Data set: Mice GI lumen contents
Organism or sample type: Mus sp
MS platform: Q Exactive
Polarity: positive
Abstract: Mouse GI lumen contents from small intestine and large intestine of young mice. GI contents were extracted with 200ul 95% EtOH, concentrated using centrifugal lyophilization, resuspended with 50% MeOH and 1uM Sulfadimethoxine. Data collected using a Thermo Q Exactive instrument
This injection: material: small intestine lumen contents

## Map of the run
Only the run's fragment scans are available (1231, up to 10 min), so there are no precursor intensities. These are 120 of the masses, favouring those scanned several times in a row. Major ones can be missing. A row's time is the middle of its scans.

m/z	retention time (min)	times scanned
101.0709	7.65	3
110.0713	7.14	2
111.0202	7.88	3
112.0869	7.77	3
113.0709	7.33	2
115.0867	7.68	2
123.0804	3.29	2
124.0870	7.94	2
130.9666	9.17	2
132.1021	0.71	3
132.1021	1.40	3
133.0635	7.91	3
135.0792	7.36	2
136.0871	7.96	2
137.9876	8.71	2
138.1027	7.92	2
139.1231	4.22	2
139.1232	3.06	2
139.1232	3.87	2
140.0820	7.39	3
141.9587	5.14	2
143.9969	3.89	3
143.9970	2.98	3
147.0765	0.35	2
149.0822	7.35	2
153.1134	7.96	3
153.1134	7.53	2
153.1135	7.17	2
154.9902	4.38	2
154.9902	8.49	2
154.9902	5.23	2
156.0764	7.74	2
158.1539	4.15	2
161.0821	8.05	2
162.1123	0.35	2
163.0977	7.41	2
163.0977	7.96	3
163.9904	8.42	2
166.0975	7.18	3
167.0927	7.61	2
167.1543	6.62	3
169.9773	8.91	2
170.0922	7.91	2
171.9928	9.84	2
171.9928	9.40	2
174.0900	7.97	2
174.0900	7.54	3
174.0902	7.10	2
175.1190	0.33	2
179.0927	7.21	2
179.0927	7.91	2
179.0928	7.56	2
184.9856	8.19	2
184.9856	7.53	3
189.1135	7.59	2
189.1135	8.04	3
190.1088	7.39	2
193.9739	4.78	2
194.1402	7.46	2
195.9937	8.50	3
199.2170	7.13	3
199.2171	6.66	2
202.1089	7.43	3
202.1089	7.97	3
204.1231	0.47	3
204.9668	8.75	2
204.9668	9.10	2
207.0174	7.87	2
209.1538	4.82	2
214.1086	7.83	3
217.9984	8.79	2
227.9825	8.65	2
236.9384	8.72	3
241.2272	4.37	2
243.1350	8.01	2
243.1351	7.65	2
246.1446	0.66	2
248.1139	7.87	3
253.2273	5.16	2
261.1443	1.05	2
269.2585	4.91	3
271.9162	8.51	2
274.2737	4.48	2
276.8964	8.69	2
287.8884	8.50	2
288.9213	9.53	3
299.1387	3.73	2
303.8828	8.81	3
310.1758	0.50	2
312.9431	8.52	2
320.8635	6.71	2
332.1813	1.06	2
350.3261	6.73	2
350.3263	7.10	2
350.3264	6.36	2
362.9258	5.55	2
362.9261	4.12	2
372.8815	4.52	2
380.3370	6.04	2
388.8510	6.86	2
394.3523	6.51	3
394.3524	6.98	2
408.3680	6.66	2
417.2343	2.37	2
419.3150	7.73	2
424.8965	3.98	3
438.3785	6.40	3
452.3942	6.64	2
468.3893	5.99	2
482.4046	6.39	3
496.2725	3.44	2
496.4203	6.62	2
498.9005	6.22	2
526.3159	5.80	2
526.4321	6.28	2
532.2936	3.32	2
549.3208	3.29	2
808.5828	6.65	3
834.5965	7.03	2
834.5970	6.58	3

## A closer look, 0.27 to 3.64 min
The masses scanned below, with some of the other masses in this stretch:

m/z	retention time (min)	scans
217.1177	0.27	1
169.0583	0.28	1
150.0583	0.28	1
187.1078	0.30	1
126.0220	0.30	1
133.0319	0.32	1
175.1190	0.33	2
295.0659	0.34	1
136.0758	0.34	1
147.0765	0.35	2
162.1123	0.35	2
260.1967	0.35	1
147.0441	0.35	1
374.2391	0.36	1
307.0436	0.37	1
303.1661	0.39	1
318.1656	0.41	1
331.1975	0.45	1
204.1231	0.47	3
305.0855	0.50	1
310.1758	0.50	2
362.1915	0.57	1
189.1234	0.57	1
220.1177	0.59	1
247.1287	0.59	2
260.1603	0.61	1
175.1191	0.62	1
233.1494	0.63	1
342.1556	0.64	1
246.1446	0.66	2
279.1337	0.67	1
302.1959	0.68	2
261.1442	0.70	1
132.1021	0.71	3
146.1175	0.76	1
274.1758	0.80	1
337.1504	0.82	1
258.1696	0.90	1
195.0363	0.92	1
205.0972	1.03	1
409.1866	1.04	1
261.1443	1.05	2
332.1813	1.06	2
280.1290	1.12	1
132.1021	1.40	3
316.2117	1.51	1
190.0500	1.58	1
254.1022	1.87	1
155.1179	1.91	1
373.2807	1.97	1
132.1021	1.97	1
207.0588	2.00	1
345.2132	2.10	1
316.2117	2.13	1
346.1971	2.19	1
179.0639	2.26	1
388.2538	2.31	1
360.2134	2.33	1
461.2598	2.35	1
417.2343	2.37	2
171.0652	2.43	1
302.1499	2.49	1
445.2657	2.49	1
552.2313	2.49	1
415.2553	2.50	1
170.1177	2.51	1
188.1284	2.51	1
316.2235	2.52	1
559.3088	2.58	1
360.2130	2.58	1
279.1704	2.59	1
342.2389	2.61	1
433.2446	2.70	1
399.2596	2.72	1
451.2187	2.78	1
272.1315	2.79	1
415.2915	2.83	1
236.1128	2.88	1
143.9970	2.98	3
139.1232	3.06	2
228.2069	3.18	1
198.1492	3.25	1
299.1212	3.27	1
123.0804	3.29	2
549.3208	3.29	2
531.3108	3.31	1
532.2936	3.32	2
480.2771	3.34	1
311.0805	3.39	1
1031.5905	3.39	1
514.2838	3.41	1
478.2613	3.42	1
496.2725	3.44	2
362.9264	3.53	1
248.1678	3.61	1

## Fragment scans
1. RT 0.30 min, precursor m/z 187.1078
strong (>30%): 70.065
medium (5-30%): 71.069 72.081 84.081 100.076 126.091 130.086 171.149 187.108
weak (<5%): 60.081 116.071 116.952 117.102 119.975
C8H15N2O3+; most likely C8H14N2O3 as [M+H]+. No structure assigned. Confidence 0.92. Class: Carboxylic acids and derivatives.
Peaks: 70.065: C4H8N+ loss of C4H7NO3 | 72.081: C4H10N+ loss of C4H5NO3 | 84.081: C5H10N+ loss of C3H5NO3 | 100.076: C5H10NO+ loss of C3H5NO2 | 116.071: C5H10NO2+ loss of C3H5NO | 126.091: C7H12NO+ loss of CH3NO2 | 130.086: C6H12NO2+ loss of C2H3NO | 187.108: C8H15N2O3+ (precursor)
Ranked candidates for C8H14N2O3 [M+H]+: H-pro-ala-oh, CC(NC(=O)C1CCCN1)C(=O)O (10%) | other (90%)

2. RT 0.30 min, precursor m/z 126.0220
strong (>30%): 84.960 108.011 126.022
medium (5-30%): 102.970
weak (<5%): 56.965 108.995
The ion is C2H8NO3S+.

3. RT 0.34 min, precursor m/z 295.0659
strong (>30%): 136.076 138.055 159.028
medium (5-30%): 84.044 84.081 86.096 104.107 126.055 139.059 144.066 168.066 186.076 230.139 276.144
Tentative composition C10H8N8NaO2+. This scan alone may not settle the call.

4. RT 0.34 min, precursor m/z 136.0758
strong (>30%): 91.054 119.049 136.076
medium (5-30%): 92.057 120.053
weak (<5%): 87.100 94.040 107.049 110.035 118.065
The ion is C8H10NO+. May be an in-source fragment. Confidence 1.00.
Peaks: 91.054: C7H7+ loss of CH3NO | 118.065: C8H8N+ loss of H2O | 119.049: C8H7O+ loss of NH3 | 136.076: C8H10NO+ (precursor)

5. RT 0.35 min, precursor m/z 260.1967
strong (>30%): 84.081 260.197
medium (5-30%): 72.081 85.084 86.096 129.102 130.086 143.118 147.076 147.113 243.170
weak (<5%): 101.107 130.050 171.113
Tentatively H-Lys-Leu-OH, CC(C)CC(NC(=O)C(N)CCCCN)C(=O)O or a related isomer (C12H25N3O3, [M+H]+). Confidence 0.56. Class: Carboxylic acids and derivatives.
Peaks: 72.081: C4H10N+ loss of C8H16N2O3 | 84.081: C5H10N+ loss of C7H16N2O3 | 86.096: C5H12N+ loss of C7H14N2O3 | 101.107: C5H13N2+ loss of C7H13NO3 | 129.102: C6H13N2O+ loss of C6H13NO2 | 130.086: C6H12NO2+ loss of C6H14N2O | 143.118: C7H15N2O+ loss of C5H11NO2 | 147.076: C5H11N2O3+ loss of C7H15N | 147.113: C6H15N2O2+ loss of C6H11NO | 171.113: C8H15N2O2+ loss of C4H11NO | 243.170: C12H23N2O3+ loss of NH3 | 260.197: C12H26N3O3+ (precursor)

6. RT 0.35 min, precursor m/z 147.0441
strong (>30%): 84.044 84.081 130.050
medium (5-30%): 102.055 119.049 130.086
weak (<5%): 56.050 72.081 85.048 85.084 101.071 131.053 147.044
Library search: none. No formula scored well. Precursor loses CO to 119.049. Small ions: 84.081 C5H10N+, 84.044 C4H6NO+.

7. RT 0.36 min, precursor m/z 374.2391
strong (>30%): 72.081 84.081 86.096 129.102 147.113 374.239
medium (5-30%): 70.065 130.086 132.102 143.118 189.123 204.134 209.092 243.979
C16H32N5O5+; most likely C16H31N5O5 as [M+H]+. No structure assigned. Confidence 0.84.
Peaks: 70.065: C4H8N+ | 72.081: C4H10N+ | 84.081: C5H10N+ | 86.096: C5H12N+ | 129.102: C6H13N2O+ | 130.086: C6H12NO2+ | 132.102: C6H14NO2+ | 143.118: C7H15N2O+ | 147.113: C6H15N2O2+ | 189.123: C8H17N2O3+ loss of C8H15N3O2 | 204.134: C8H18N3O3+ loss of C8H14N2O2 | 374.239: C16H32N5O5+ (precursor)

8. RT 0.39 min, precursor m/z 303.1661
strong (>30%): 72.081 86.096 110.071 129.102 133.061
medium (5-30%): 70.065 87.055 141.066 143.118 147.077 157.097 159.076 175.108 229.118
C12H23N4O5+; most likely C12H22N4O5 as [M+H]+. No structure assigned. Confidence 0.95.
Peaks: 70.065: C4H8N+ | 72.081: C4H10N+ | 86.096: C5H12N+ | 87.055: C3H7N2O+ | 110.071: C5H8N3+ loss of C7H15NO5 | 129.102: C6H13N2O+ loss of C6H10N2O4 | 133.061: C4H9N2O3+ loss of C8H14N2O2 | 141.066: C6H9N2O2+ loss of C6H14N2O3 | 143.118: C7H15N2O+ loss of C5H8N2O4 | 147.077: C5H11N2O3+ loss of C7H12N2O2 | 157.097: C7H13N2O2+ loss of C5H10N2O3 | 159.076: C6H11N2O3+ loss of C6H12N2O2 | 175.108: C7H15N2O3+ loss of C5H8N2O2 | 229.118: C10H17N2O4+ loss of C2H6N2O

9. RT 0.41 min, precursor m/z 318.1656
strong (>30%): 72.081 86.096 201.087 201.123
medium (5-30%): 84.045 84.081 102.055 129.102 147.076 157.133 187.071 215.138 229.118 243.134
C13H24N3O6+; most likely C13H23N3O6 as [M+H]+. No structure assigned. Confidence 0.97.
Peaks: 72.081: C4H10N+ | 84.045: C4H6NO+ | 84.081: C5H10N+ | 86.096: C5H12N+ | 102.055: C4H8NO2+ | 129.102: C6H13N2O+ loss of C7H11NO5 | 147.076: C5H11N2O3+ loss of C8H13NO3 | 157.133: C8H17N2O+ loss of C5H7NO5 | 187.071: C7H11N2O4+ loss of C6H13NO2 | 201.087: C8H13N2O4+ loss of C5H11NO2 | 201.123: C9H17N2O3+ loss of C4H7NO3 | 215.138: C10H19N2O3+ loss of C3H5NO3 | 229.118: C10H17N2O4+ loss of C3H7NO2 | 243.134: C11H19N2O4+ loss of C2H5NO2

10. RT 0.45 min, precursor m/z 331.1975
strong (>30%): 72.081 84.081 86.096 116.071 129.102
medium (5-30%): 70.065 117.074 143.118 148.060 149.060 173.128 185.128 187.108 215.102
C14H27N4O5+; most likely C14H26N4O5 as [M+H]+. No structure assigned. This scan alone may not settle the call. Confidence 0.92.
Peaks: 70.065: C4H8N+ | 72.081: C4H10N+ | 84.081: C5H10N+ | 86.096: C5H12N+ | 116.071: C5H10NO2+ | 129.102: C6H13N2O+ | 143.118: C7H15N2O+ loss of C7H12N2O4 | 148.060: C5H10NO4+ loss of C9H17N3O | 149.060: C9H9O2+ | 173.128: C8H17N2O2+ loss of C6H10N2O3 | 185.128: C9H17N2O2+ loss of C5H10N2O3 | 187.108: C8H15N2O3+ loss of C6H12N2O2 | 215.102: C9H15N2O4+ loss of C5H12N2O
Ranked candidates for C14H26N4O5 [M+H]+: Ala-Leu-Gln, CC(C)CC(NC(=O)C(C)N)C(=O)NC(CCC(N)=O)C(=O)O (9%) | Ile-Ala-Gln, CCC(C)C(N)C(=O)NC(C)C(=O)NC(CCC(N)=O)C(=O)O (5%) | Leu-Ala-Gln, CC(C)CC(N)C(=O)NC(C)C(=O)NC(CCC(N)=O)C(=O)O (5%) | Ala-Ile-Gln, CCC(C)C(NC(=O)C(C)N)C(=O)NC(CCC(N)=O)C(=O)O (5%) | other (76%)

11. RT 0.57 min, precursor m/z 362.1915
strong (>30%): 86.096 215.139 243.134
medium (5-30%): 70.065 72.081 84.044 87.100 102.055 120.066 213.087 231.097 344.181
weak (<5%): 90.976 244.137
C15H28N3O7+; most likely C15H27N3O7 as [M+H]+. No structure assigned. Confidence 0.97. Class: Polypeptides.
Peaks: 70.065: C4H8N+ | 72.081: C4H10N+ | 84.044: C4H6NO+ | 86.096: C5H12N+ | 102.055: C4H8NO2+ | 120.066: C4H10NO3+ | 213.087: C9H13N2O4+ loss of C6H15NO3 | 215.139: C10H19N2O3+ loss of C5H9NO4 | 231.097: C9H15N2O5+ loss of C6H13NO2 | 243.134: C11H19N2O4+ loss of C4H9NO3 | 344.181: C15H26N3O6+ loss of H2O
Ranked candidates for C15H27N3O7 [M+H]+: Ile-Glu-Thr, CCC(C)C(N)C(=O)NC(CCC(=O)O)C(=O)NC(C(=O)O)C(C)O (25%) | Leu-Glu-Thr, CC(C)CC(N)C(=O)NC(CCC(=O)O)C(=O)NC(C(=O)O)C(C)O (5%) | other (70%)

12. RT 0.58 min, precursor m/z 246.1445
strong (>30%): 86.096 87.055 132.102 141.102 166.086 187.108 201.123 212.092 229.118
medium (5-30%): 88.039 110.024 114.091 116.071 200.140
C10H20N3O4+; most likely C10H19N3O4 as [M+H]+. No structure assigned. Confidence 0.96. Class: Carboxylic acids and derivatives.
Peaks: 86.096: C5H12N+ loss of C5H8N2O4 | 87.055: C3H7N2O+ loss of C7H13NO3 | 88.039: C3H6NO2+ loss of C7H14N2O2 | 110.024: C5H4NO2+ | 114.091: C6H12NO+ loss of C4H8N2O3 | 116.071: C5H10NO2+ loss of C5H10N2O2 | 132.102: C6H14NO2+ loss of C4H6N2O2 | 141.102: C7H13N2O+ loss of C3H7NO3 | 166.086: C9H12NO2+ | 187.108: C8H15N2O3+ loss of C2H5NO | 200.140: C9H18N3O2+ loss of CH2O2 | 201.123: C9H17N2O3+ loss of CH3NO | 229.118: C10H17N2O4+ loss of NH3
Ranked candidates for C10H19N3O4 [M+H]+: Asparaginyl-Isoleucine, CCC(C)C(NC(=O)C(N)CC(N)=O)C(=O)O (18%) | Asn-Leu, CC(C)CC(NC(=O)C(N)CC(N)=O)C(=O)O (4%) | other (78%)

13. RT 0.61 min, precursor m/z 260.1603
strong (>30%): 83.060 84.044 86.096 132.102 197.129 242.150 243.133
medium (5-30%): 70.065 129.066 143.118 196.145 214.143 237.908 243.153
C11H22N3O4+; most likely C11H21N3O4 as [M+H]+. No structure assigned. Confidence 0.97. Class: Carboxylic acids and derivatives.
Peaks: 70.065: C4H8N+ loss of C7H14N2O4 | 83.060: C4H7N2+ loss of C7H15NO4 | 84.044: C4H6NO+ loss of C7H16N2O3 | 86.096: C5H12N+ loss of C6H10N2O4 | 129.066: C5H9N2O2+ loss of C6H13NO2 | 132.102: C6H14NO2+ loss of C5H8N2O2 | 143.118: C7H15N2O+ loss of C4H7NO3 | 196.145: C10H18N3O+ loss of CH2O2 + H2O | 197.129: C10H17N2O2+ loss of CH5NO2 | 242.150: C11H20N3O3+ loss of H2O | 243.133: C11H19N2O4+ loss of NH3
Ranked candidates for C11H21N3O4 [M+H]+: Gln-Ile, CCC(C)C(NC(=O)C(N)CCC(N)=O)C(=O)O (10%) | Gln-Leu, CC(C)CC(NC(=O)C(N)CCC(N)=O)C(=O)O (6%) | other (84%)

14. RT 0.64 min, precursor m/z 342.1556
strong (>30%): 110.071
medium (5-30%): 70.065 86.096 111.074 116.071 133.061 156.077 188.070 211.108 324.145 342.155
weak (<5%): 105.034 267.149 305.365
The ion is C17H20N5O3+. Confidence 1.00. Class: Carboxylic acids and derivatives.
Peaks: 70.065: C4H8N+ | 86.096: C5H12N+ | 110.071: C5H8N3+ | 116.071: C5H10NO2+ | 133.061: C4H9N2O3+ | 156.077: C6H10N3O2+ loss of C11H10N2O | 188.070: C11H10NO2+ loss of C6H10N4O | 211.108: C10H15N2O3+ loss of C7H5N3 | 324.145: C17H18N5O2+ loss of H2O | 342.155: C17H20N5O3+ (precursor)

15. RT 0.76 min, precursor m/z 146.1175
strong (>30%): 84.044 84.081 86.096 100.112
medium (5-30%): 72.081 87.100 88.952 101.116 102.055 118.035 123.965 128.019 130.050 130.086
The ion is C7H16NO2+. Confidence 1.00. Class: Carboxylic acids and derivatives.
Peaks: 72.081: C4H10N+ loss of C3H6O2 | 84.044: C4H6NO+ | 84.081: C5H10N+ loss of C2H6O2 | 86.096: C5H12N+ loss of C2H4O2 | 100.112: C6H14N+ loss of CH2O2 | 102.055: C4H8NO2+ loss of C3H8 | 130.086: C6H12NO2+ loss of CH4

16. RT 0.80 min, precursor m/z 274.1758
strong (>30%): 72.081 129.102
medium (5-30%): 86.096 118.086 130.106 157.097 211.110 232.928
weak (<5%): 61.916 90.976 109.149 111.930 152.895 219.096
C12H24N3O4+; most likely C12H23N3O4 as [M+H]+. No structure assigned. Confidence 0.98.
Peaks: 72.081: C4H10N+ | 86.096: C5H12N+ loss of C7H12N2O4 | 118.086: C5H12NO2+ loss of C7H12N2O2 | 129.102: C6H13N2O+ loss of C6H11NO3 | 157.097: C7H13N2O2+ loss of C5H11NO2
Ranked candidates for C12H23N3O4 [M+H]+: Gly-Val-Val, CC(C)C(NC(=O)C(NC(=O)CN)C(C)C)C(=O)O (45%) | Val-Gly-Val, CC(C)C(N)C(=O)NCC(=O)NC(C(=O)O)C(C)C (5%) | other (50%)

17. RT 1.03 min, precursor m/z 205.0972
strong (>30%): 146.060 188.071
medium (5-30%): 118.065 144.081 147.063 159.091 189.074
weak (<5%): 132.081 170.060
[M+H]+ of Tryptophan (C11H12N2O2); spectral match. NC(Cc1c[nH]c2ccccc12)C(=O)O Could also be O=C(O)CNCc1c[nH]c2ccccc12. Class: Indoles and derivatives.
Peaks: 118.065: C8H8N+ loss of C3H5NO2 | 132.081: C9H10N+ loss of C2H3NO2 | 144.081: C10H10N+ loss of CH3NO2 | 146.060: C9H8NO+ loss of C2H5NO | 159.091: C10H11N2+ loss of CH2O2 | 170.060: C11H8NO+ loss of H2O + NH3 | 188.071: C11H10NO2+ loss of NH3

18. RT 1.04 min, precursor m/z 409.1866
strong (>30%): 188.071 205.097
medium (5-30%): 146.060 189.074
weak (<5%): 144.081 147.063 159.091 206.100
Appears at about the same time as scan 17, and the two masses fit one molecule, C11H12N2O2, as [M+H]+ there and [2M+H]+ here. The ion is then C22H25N4O4+.
Peaks: 146.060: C9H8NO+ | 188.071: C11H10NO2+ | 205.097: C11H13N2O2+

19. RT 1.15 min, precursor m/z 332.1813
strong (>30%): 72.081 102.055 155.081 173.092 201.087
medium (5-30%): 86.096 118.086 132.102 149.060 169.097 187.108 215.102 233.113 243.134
C14H26N3O6+; most likely C14H25N3O6 as [M+H]+. No structure assigned. Confidence 0.99.
Peaks: 72.081: C4H10N+ | 86.096: C5H12N+ | 102.055: C4H8NO2+ | 118.086: C5H12NO2+ | 132.102: C6H14NO2+ | 149.060: C9H9O2+ | 155.081: C7H11N2O2+ loss of C7H15NO4 | 169.097: C8H13N2O2+ loss of C6H13NO4 | 173.092: C7H13N2O3+ loss of C7H13NO3 | 187.108: C8H15N2O3+ loss of C6H11NO3 | 201.087: C8H13N2O4+ loss of C6H13NO2 | 215.102: C9H15N2O4+ loss of C5H11NO2 | 233.113: C9H17N2O5+ loss of C5H9NO | 243.134: C11H19N2O4+ loss of C3H7NO2

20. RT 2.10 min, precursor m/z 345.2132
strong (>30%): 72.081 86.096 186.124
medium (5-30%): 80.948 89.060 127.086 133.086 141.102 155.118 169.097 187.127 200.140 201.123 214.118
C15H29N4O5+; most likely C15H28N4O5 as [M+H]+. No structure assigned. Confidence 0.95.
Peaks: 72.081: C4H10N+ | 86.096: C5H12N+ | 89.060: C4H9O2+ | 127.086: C6H11N2O+ | 133.086: C6H13O3+ | 141.102: C7H13N2O+ | 155.118: C8H15N2O+ loss of C7H14N2O4 | 169.097: C8H13N2O2+ loss of C7H16N2O3 | 186.124: C8H16N3O2+ loss of C7H13NO3 | 200.140: C9H18N3O2+ loss of C6H11NO3 | 201.123: C9H17N2O3+ loss of C6H12N2O2 | 214.118: C9H16N3O3+ loss of C6H13NO2
Ranked candidates for C15H28N4O5 [M+H]+: Asn-Val-Ile, CCC(C)C(NC(=O)C(NC(=O)C(N)CC(N)=O)C(C)C)C(=O)O (11%) | Asn-Val-Leu, CC(C)CC(NC(=O)C(NC(=O)C(N)CC(N)=O)C(C)C)C(=O)O (5%) | other (84%)

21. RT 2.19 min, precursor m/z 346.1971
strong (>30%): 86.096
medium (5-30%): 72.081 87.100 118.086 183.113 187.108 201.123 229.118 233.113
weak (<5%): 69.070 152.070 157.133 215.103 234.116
C15H28N3O6+; most likely C15H27N3O6 as [M+H]+. No structure assigned. Confidence 0.99. Class: Polypeptides.
Peaks: 69.070: C5H9+ | 72.081: C4H10N+ | 86.096: C5H12N+ | 118.086: C5H12NO2+ | 183.113: C9H15N2O2+ loss of C6H13NO4 | 187.108: C8H15N2O3+ loss of C7H13NO3 | 201.123: C9H17N2O3+ loss of C6H11NO3 | 229.118: C10H17N2O4+ loss of C5H11NO2 | 233.113: C9H17N2O5+ loss of C6H11NO
Ranked candidates for C15H27N3O6 [M+H]+: Ile-Asp-Val, CCC(C)C(N)C(=O)NC(CC(=O)O)C(=O)NC(C(=O)O)C(C)C (48%) | Leu-Asp-Val, CC(C)CC(N)C(=O)NC(CC(=O)O)C(=O)NC(C(=O)O)C(C)C (17%) | other (35%)

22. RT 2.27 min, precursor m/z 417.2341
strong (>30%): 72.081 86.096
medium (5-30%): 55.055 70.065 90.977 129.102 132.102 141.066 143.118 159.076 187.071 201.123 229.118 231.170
C18H33N4O7+; most likely C18H32N4O7 as [M+H]+. No structure assigned. Confidence 0.97.
Peaks: 55.055: C4H7+ | 70.065: C4H8N+ | 72.081: C4H10N+ | 86.096: C5H12N+ | 129.102: C6H13N2O+ | 132.102: C6H14NO2+ | 141.066: C6H9N2O2+ | 143.118: C7H15N2O+ | 159.076: C6H11N2O3+ | 187.071: C7H11N2O4+ | 201.123: C9H17N2O3+ | 229.118: C10H17N2O4+ loss of C8H16N2O3 | 231.170: C11H23N2O3+ loss of C7H10N2O4

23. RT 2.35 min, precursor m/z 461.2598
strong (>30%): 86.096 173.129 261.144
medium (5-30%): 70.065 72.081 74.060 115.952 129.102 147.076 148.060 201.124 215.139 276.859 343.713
C20H37N4O8+; most likely C20H36N4O8 as [M+H]+. No structure assigned. Confidence 0.96.
Peaks: 70.065: C4H8N+ | 72.081: C4H10N+ | 74.060: C3H8NO+ | 86.096: C5H12N+ | 129.102: C6H13N2O+ | 147.076: C5H11N2O3+ | 148.060: C5H10NO4+ | 173.129: C8H17N2O2+ | 201.124: C9H17N2O3+ | 215.139: C10H19N2O3+ | 261.144: C11H21N2O5+

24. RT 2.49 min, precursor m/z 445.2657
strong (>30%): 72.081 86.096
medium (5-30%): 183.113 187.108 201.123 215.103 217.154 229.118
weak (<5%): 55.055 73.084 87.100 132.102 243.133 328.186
C20H37N4O7+; most likely C20H36N4O7 as [M+H]+. No structure assigned. Confidence 0.96. Class: Polypeptides.
Peaks: 72.081: C4H10N+ | 86.096: C5H12N+ | 183.113: C9H15N2O2+ | 187.108: C8H15N2O3+ | 201.123: C9H17N2O3+ | 215.103: C9H15N2O4+ | 217.154: C10H21N2O3+ | 229.118: C10H17N2O4+ | 243.133: C11H19N2O4+ | 328.186: C15H26N3O5+ loss of C5H11NO2
Ranked candidates for C20H36N4O7 [M+H]+: CC(C)CC(N)C(=O)NC(CC(=O)O)C(=O)NC(C(=O)NC(C(=O)O)C(C)C)C(C)C (in silico) (7%) | CCC(C)C(N)C(=O)NC(CC(=O)O)C(=O)NC(C(=O)NC(C(=O)O)C(C)C)C(C)C (in silico) (4%) | other (89%)

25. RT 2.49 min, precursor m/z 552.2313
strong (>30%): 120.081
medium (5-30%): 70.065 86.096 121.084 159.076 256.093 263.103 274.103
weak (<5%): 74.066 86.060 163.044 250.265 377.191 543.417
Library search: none. Tentative formulas, best first: C27H35N3NaO8+, score 0.35. Small ions: 159.076 C6H11N2O3+, 120.081 C8H10N+, 86.096 C5H12N+, 70.065 C4H8N+.

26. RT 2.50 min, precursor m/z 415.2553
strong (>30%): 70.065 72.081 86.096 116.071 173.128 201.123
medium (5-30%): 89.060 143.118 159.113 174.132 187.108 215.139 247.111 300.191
C19H35N4O6+; most likely C19H34N4O6 as [M+H]+. No structure assigned. Confidence 0.98.
Peaks: 70.065: C4H8N+ | 72.081: C4H10N+ | 86.096: C5H12N+ | 89.060: C4H9O2+ | 116.071: C5H10NO2+ | 143.118: C7H15N2O+ | 159.113: C7H15N2O2+ | 173.128: C8H17N2O2+ | 187.108: C8H15N2O3+ | 201.123: C9H17N2O3+ | 215.139: C10H19N2O3+ | 300.191: C14H26N3O4+ loss of C5H9NO2
Ranked candidates for C19H34N4O6 [M+H]+: CC(C)CC(N)C(=O)NC(CO)C(=O)NC(C(=O)N1CCCC1C(=O)O)C(C)C (in silico) (8%) | CCC(C)C(N)C(=O)NC(CO)C(=O)NC(C(=O)N1CCCC1C(=O)O)C(C)C (in silico) (4%) | other (88%)

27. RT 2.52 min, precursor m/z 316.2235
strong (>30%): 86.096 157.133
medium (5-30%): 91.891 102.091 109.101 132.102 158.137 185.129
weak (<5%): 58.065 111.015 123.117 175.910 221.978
C15H30N3O4+; most likely C15H29N3O4 as [M+H]+. No structure assigned. Confidence 0.95.
Peaks: 86.096: C5H12N+ | 102.091: C5H12NO+ | 109.101: C8H13+ | 132.102: C6H14NO2+ loss of C9H16N2O2 | 157.133: C8H17N2O+ loss of C7H13NO3 | 185.129: C9H17N2O2+ loss of C6H13NO2
Ranked candidates for C15H29N3O4 [M+H]+: Leu-Ala-Leu, CC(C)CC(N)C(=O)NC(C)C(=O)NC(CC(C)C)C(=O)O (13%) | other (87%)

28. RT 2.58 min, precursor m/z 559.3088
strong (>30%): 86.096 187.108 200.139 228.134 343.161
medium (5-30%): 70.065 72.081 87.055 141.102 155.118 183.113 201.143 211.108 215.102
C24H43N6O9+; most likely C24H42N6O9 as [M+H]+. No structure assigned. Confidence 0.99. Class: Polypeptides.
Peaks: 70.065: C4H8N+ | 72.081: C4H10N+ | 86.096: C5H12N+ | 87.055: C3H7N2O+ | 141.102: C7H13N2O+ | 155.118: C8H15N2O+ | 183.113: C9H15N2O2+ | 187.108: C8H15N2O3+ | 200.139: C9H18N3O2+ | 211.108: C10H15N2O3+ | 215.102: C9H15N2O4+ | 228.134: C10H18N3O3+ | 343.161: C14H23N4O6+
Ranked candidates for C24H42N6O9 [M+H]+: CC(C)CC(NC(=O)C(N)CC(N)=O)C(=O)NC(CC(=O)O)C(=O)NC(C(=O)NC(C(=O)O)C(C)C)C(C)C (in silico) (18%) | other (82%)

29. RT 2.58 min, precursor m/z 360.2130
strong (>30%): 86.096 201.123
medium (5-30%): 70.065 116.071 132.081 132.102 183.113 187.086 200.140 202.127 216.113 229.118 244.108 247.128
C16H30N3O6+; most likely C16H29N3O6 as [M+H]+. No structure assigned. Confidence 0.96.
Peaks: 70.065: C4H8N+ | 86.096: C5H12N+ | 116.071: C5H10NO2+ | 132.081: C9H10N+ | 132.102: C6H14NO2+ | 183.113: C9H15N2O2+ loss of C7H15NO4 | 187.086: C11H11N2O+ | 200.140: C9H18N3O2+ loss of C7H12O4 | 201.123: C9H17N2O3+ loss of C7H13NO3 | 229.118: C10H17N2O4+ loss of C6H13NO2 | 244.108: C13H14N3O2+ | 247.128: C10H19N2O5+ loss of C6H11NO

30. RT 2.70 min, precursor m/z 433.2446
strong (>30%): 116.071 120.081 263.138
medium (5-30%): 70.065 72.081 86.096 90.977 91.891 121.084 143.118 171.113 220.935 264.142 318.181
C22H33N4O5+; most likely C22H32N4O5 as [M+H]+. No structure assigned. Confidence 0.96. Class: Polypeptides.
Peaks: 70.065: C4H8N+ | 72.081: C4H10N+ | 86.096: C5H12N+ | 116.071: C5H10NO2+ | 120.081: C8H10N+ | 143.118: C7H15N2O+ | 171.113: C8H15N2O2+ | 263.138: C14H19N2O3+ loss of C8H14N2O2 | 318.181: C17H24N3O3+ loss of C5H9NO2
Ranked candidates for C22H32N4O5 [M+H]+: CC(N)C(=O)NC(C(=O)NC(Cc1ccccc1)C(=O)N1CCCC1C(=O)O)C(C)C (in silico) (14%) | other (86%)

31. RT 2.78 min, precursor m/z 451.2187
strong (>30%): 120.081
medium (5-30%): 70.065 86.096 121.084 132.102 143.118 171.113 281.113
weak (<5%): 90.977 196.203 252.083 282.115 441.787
C21H31N4O7+; most likely C21H30N4O7 as [M+H]+. No structure assigned. Confidence 0.98. Class: Polypeptides.
Peaks: 70.065: C4H8N+ | 86.096: C5H12N+ | 120.081: C8H10N+ | 132.102: C6H14NO2+ | 143.118: C7H15N2O+ | 171.113: C8H15N2O2+ | 281.113: C13H17N2O5+ loss of C8H14N2O2

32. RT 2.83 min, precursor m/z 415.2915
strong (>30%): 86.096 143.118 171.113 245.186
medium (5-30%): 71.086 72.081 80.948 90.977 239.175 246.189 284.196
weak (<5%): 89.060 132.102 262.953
C20H39N4O5+; most likely C20H38N4O5 as [M+H]+. No structure assigned. Confidence 0.95.
Peaks: 71.086: C5H11+ | 72.081: C4H10N+ | 86.096: C5H12N+ | 132.102: C6H14NO2+ | 143.118: C7H15N2O+ | 171.113: C8H15N2O2+ | 239.175: C13H23N2O2+ loss of C7H16N2O3 | 245.186: C12H25N2O3+ loss of C8H14N2O2 | 284.196: C14H26N3O3+ loss of C6H13NO2

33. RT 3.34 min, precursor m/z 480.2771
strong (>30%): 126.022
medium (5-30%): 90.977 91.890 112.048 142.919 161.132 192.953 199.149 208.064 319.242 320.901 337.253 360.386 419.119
The ion is C26H42NO5S+. Confidence 0.96. Class: Steroids and steroid derivatives.
Peaks: 126.022: C2H8NO3S+ | 161.132: C12H17+ | 199.149: C15H19+ | 208.064: C7H14NO4S+ | 319.242: C24H31+ | 337.253: C24H33O+

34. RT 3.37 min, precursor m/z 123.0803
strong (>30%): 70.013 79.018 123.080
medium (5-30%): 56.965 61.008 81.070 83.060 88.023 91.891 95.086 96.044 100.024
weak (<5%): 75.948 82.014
The ion is C8H11O+. May be an in-source fragment. Confidence 1.00.
Peaks: 79.018: C5H3O+ loss of C3H8 | 81.070: C6H9+ loss of C2H2O | 95.086: C7H11+ loss of CO | 123.080: C8H11O+ (precursor)

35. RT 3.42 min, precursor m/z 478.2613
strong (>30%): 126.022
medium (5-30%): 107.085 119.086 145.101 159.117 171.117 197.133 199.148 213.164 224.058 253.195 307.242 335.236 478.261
The ion is C26H40NO5S+. Confidence 0.93. Class: Steroids and steroid derivatives. May be an in-source fragment.
Peaks: 107.085: C8H11+ | 119.086: C9H11+ | 126.022: C2H8NO3S+ | 145.101: C11H13+ | 159.117: C12H15+ | 171.117: C13H15+ | 197.133: C15H17+ | 199.148: C15H19+ | 213.164: C16H21+ | 224.058: C7H14NO5S+ | 253.195: C19H25+ | 307.242: C23H31+ loss of C3H9NO5S | 335.236: C24H31O+ | 478.261: C26H40NO5S+ (precursor)

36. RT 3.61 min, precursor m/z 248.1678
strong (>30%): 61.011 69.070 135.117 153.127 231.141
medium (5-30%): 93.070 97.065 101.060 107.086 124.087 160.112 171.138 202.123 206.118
The ion is C12H26NO2S+. Confidence 0.98.
Peaks: 61.011: C2H5S+ loss of C10H21NO2 | 69.070: C5H9+ loss of C7H17NO2S | 93.070: C7H9+ | 97.065: C6H9O+ | 101.060: C5H9O2+ loss of C7H17NS | 107.086: C8H11+ | 135.117: C10H15+ | 153.127: C10H17O+ | 171.138: C10H19O2+ loss of C2H7NS | 231.141: C12H23O2S+ loss of NH3

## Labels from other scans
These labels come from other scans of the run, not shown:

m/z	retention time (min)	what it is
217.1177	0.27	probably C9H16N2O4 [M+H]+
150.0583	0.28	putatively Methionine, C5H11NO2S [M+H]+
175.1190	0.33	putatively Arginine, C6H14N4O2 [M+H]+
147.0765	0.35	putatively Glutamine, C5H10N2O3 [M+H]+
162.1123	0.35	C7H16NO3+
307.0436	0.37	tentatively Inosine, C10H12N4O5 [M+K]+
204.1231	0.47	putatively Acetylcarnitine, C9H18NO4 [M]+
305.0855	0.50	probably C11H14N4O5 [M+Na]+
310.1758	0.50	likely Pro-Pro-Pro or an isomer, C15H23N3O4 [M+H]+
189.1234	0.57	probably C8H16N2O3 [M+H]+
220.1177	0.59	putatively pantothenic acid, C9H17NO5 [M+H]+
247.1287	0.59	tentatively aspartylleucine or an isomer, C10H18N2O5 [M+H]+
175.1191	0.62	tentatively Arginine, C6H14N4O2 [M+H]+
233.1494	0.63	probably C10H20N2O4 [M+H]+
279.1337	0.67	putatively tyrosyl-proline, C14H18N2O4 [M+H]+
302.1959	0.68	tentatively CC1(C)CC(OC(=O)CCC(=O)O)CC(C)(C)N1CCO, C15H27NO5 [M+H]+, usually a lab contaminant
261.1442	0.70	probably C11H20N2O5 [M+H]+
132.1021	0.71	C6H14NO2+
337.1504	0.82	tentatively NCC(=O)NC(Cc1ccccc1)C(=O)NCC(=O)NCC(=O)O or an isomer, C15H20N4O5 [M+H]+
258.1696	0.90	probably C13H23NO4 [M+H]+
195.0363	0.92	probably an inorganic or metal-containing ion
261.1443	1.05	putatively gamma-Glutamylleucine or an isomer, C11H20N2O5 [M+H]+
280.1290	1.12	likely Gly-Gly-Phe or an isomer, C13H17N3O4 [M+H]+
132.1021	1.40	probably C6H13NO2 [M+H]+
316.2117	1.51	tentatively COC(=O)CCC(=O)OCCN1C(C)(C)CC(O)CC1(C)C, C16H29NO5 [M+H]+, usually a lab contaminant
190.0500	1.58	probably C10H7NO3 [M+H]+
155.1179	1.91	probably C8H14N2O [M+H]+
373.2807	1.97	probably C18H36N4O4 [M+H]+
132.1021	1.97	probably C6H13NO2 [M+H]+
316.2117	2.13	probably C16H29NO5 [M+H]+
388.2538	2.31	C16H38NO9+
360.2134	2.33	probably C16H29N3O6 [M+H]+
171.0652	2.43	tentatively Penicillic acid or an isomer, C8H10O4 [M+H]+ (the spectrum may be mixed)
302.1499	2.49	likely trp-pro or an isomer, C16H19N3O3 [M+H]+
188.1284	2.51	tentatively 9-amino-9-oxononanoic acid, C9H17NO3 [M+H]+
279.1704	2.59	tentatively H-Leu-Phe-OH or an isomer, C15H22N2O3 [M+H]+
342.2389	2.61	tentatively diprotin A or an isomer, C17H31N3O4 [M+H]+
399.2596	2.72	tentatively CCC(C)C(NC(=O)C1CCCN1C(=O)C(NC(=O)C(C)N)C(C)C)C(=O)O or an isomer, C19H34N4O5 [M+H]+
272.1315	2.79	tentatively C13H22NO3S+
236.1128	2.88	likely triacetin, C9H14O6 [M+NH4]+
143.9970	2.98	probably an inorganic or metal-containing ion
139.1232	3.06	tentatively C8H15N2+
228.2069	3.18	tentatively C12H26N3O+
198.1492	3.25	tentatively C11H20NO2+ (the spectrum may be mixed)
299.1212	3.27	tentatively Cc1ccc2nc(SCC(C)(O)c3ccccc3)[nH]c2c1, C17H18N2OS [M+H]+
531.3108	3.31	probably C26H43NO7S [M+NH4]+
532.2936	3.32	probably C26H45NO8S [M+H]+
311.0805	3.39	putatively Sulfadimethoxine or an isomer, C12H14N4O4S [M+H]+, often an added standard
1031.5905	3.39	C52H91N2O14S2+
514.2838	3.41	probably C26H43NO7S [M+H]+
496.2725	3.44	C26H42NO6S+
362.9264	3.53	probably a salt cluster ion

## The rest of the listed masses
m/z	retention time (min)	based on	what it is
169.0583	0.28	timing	probably [M+Na]+ of the molecule that gives 147.0765 (putatively Glutamine)
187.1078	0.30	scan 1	probably C8H14N2O3 [M+H]+
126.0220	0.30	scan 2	probably C2H8NO3S+
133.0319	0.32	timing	probably [M+H-NH3]+ of the molecule that gives 150.0583 (putatively Methionine)
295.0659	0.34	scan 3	tentatively C10H8N8NaO2+
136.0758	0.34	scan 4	C8H10NO+
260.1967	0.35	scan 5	tentatively H-Lys-Leu-OH or an isomer, C12H25N3O3 [M+H]+
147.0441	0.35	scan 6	unlabelled
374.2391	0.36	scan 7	probably C16H31N5O5 [M+H]+
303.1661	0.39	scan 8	probably C12H22N4O5 [M+H]+
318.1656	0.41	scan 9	probably C13H23N3O6 [M+H]+
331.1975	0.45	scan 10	probably C14H26N4O5 [M+H]+
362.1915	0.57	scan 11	probably C15H27N3O7 [M+H]+
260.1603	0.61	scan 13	probably C11H21N3O4 [M+H]+
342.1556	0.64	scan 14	C17H20N5O3+
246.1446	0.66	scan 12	probably C10H19N3O4 [M+H]+
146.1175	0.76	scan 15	C7H16NO2+
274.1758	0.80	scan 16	probably C12H23N3O4 [M+H]+
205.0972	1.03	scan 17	putatively Tryptophan or an isomer, C11H12N2O2 [M+H]+
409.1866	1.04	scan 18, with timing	probably [2M+H]+ of the molecule that gives 205.0972 (putatively Tryptophan or an isomer)
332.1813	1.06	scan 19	probably C14H25N3O6 [M+H]+
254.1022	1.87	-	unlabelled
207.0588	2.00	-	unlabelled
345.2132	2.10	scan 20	probably C15H28N4O5 [M+H]+
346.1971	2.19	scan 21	probably C15H27N3O6 [M+H]+
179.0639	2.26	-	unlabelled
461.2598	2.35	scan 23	probably C20H36N4O8 [M+H]+
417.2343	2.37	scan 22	probably C18H32N4O7 [M+H]+
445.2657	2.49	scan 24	probably C20H36N4O7 [M+H]+
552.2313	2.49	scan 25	unlabelled
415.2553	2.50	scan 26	probably C19H34N4O6 [M+H]+
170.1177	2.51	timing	probably [M+H-H2O]+ of the molecule that gives 188.1284 (tentatively 9-amino-9-oxononanoic acid)
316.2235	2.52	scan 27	probably C15H29N3O4 [M+H]+
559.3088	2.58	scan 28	probably C24H42N6O9 [M+H]+
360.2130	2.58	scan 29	probably C16H29N3O6 [M+H]+
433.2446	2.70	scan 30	probably C22H32N4O5 [M+H]+
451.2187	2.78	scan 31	probably C21H30N4O7 [M+H]+
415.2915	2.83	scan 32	probably C20H38N4O5 [M+H]+
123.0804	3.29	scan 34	C8H11O+
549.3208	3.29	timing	probably [M+NH4]+ of the molecule that gives 532.2936 (C26H45NO8S)
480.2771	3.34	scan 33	C26H42NO5S+
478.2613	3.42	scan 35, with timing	probably [M+H-2H2O]+ of the molecule that gives 514.2838 (C26H43NO7S)
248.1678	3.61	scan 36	C12H26NO2S+

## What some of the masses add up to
- At 0.28 min, 2 masses probably come from one molecule, putatively Methionine (C5H11NO2S): 150.0583 [M+H]+ and 133.0319 [M+H-NH3]+.
- At 0.35 min, 2 masses probably come from one molecule, putatively Glutamine (C5H10N2O3): 147.0765 [M+H]+ and 169.0583 [M+Na]+.
- At 1.03 min, 2 masses probably come from one molecule, putatively Tryptophan or an isomer (C11H12N2O2): 205.0972 [M+H]+ and 409.1866 [2M+H]+.
- At 2.51 min, 2 masses probably come from one molecule, tentatively 9-amino-9-oxononanoic acid (C9H17NO3): 188.1284 [M+H]+ and 170.1177 [M+H-H2O]+.
- At 3.32 min, 2 masses probably come from one molecule, C26H45NO8S: 532.2936 [M+H]+ and 549.3208 [M+NH4]+.
- At 3.41 min, 2 masses probably come from one molecule, C26H43NO7S: 514.2838 [M+H]+ and 478.2613 [M+H-2H2O]+.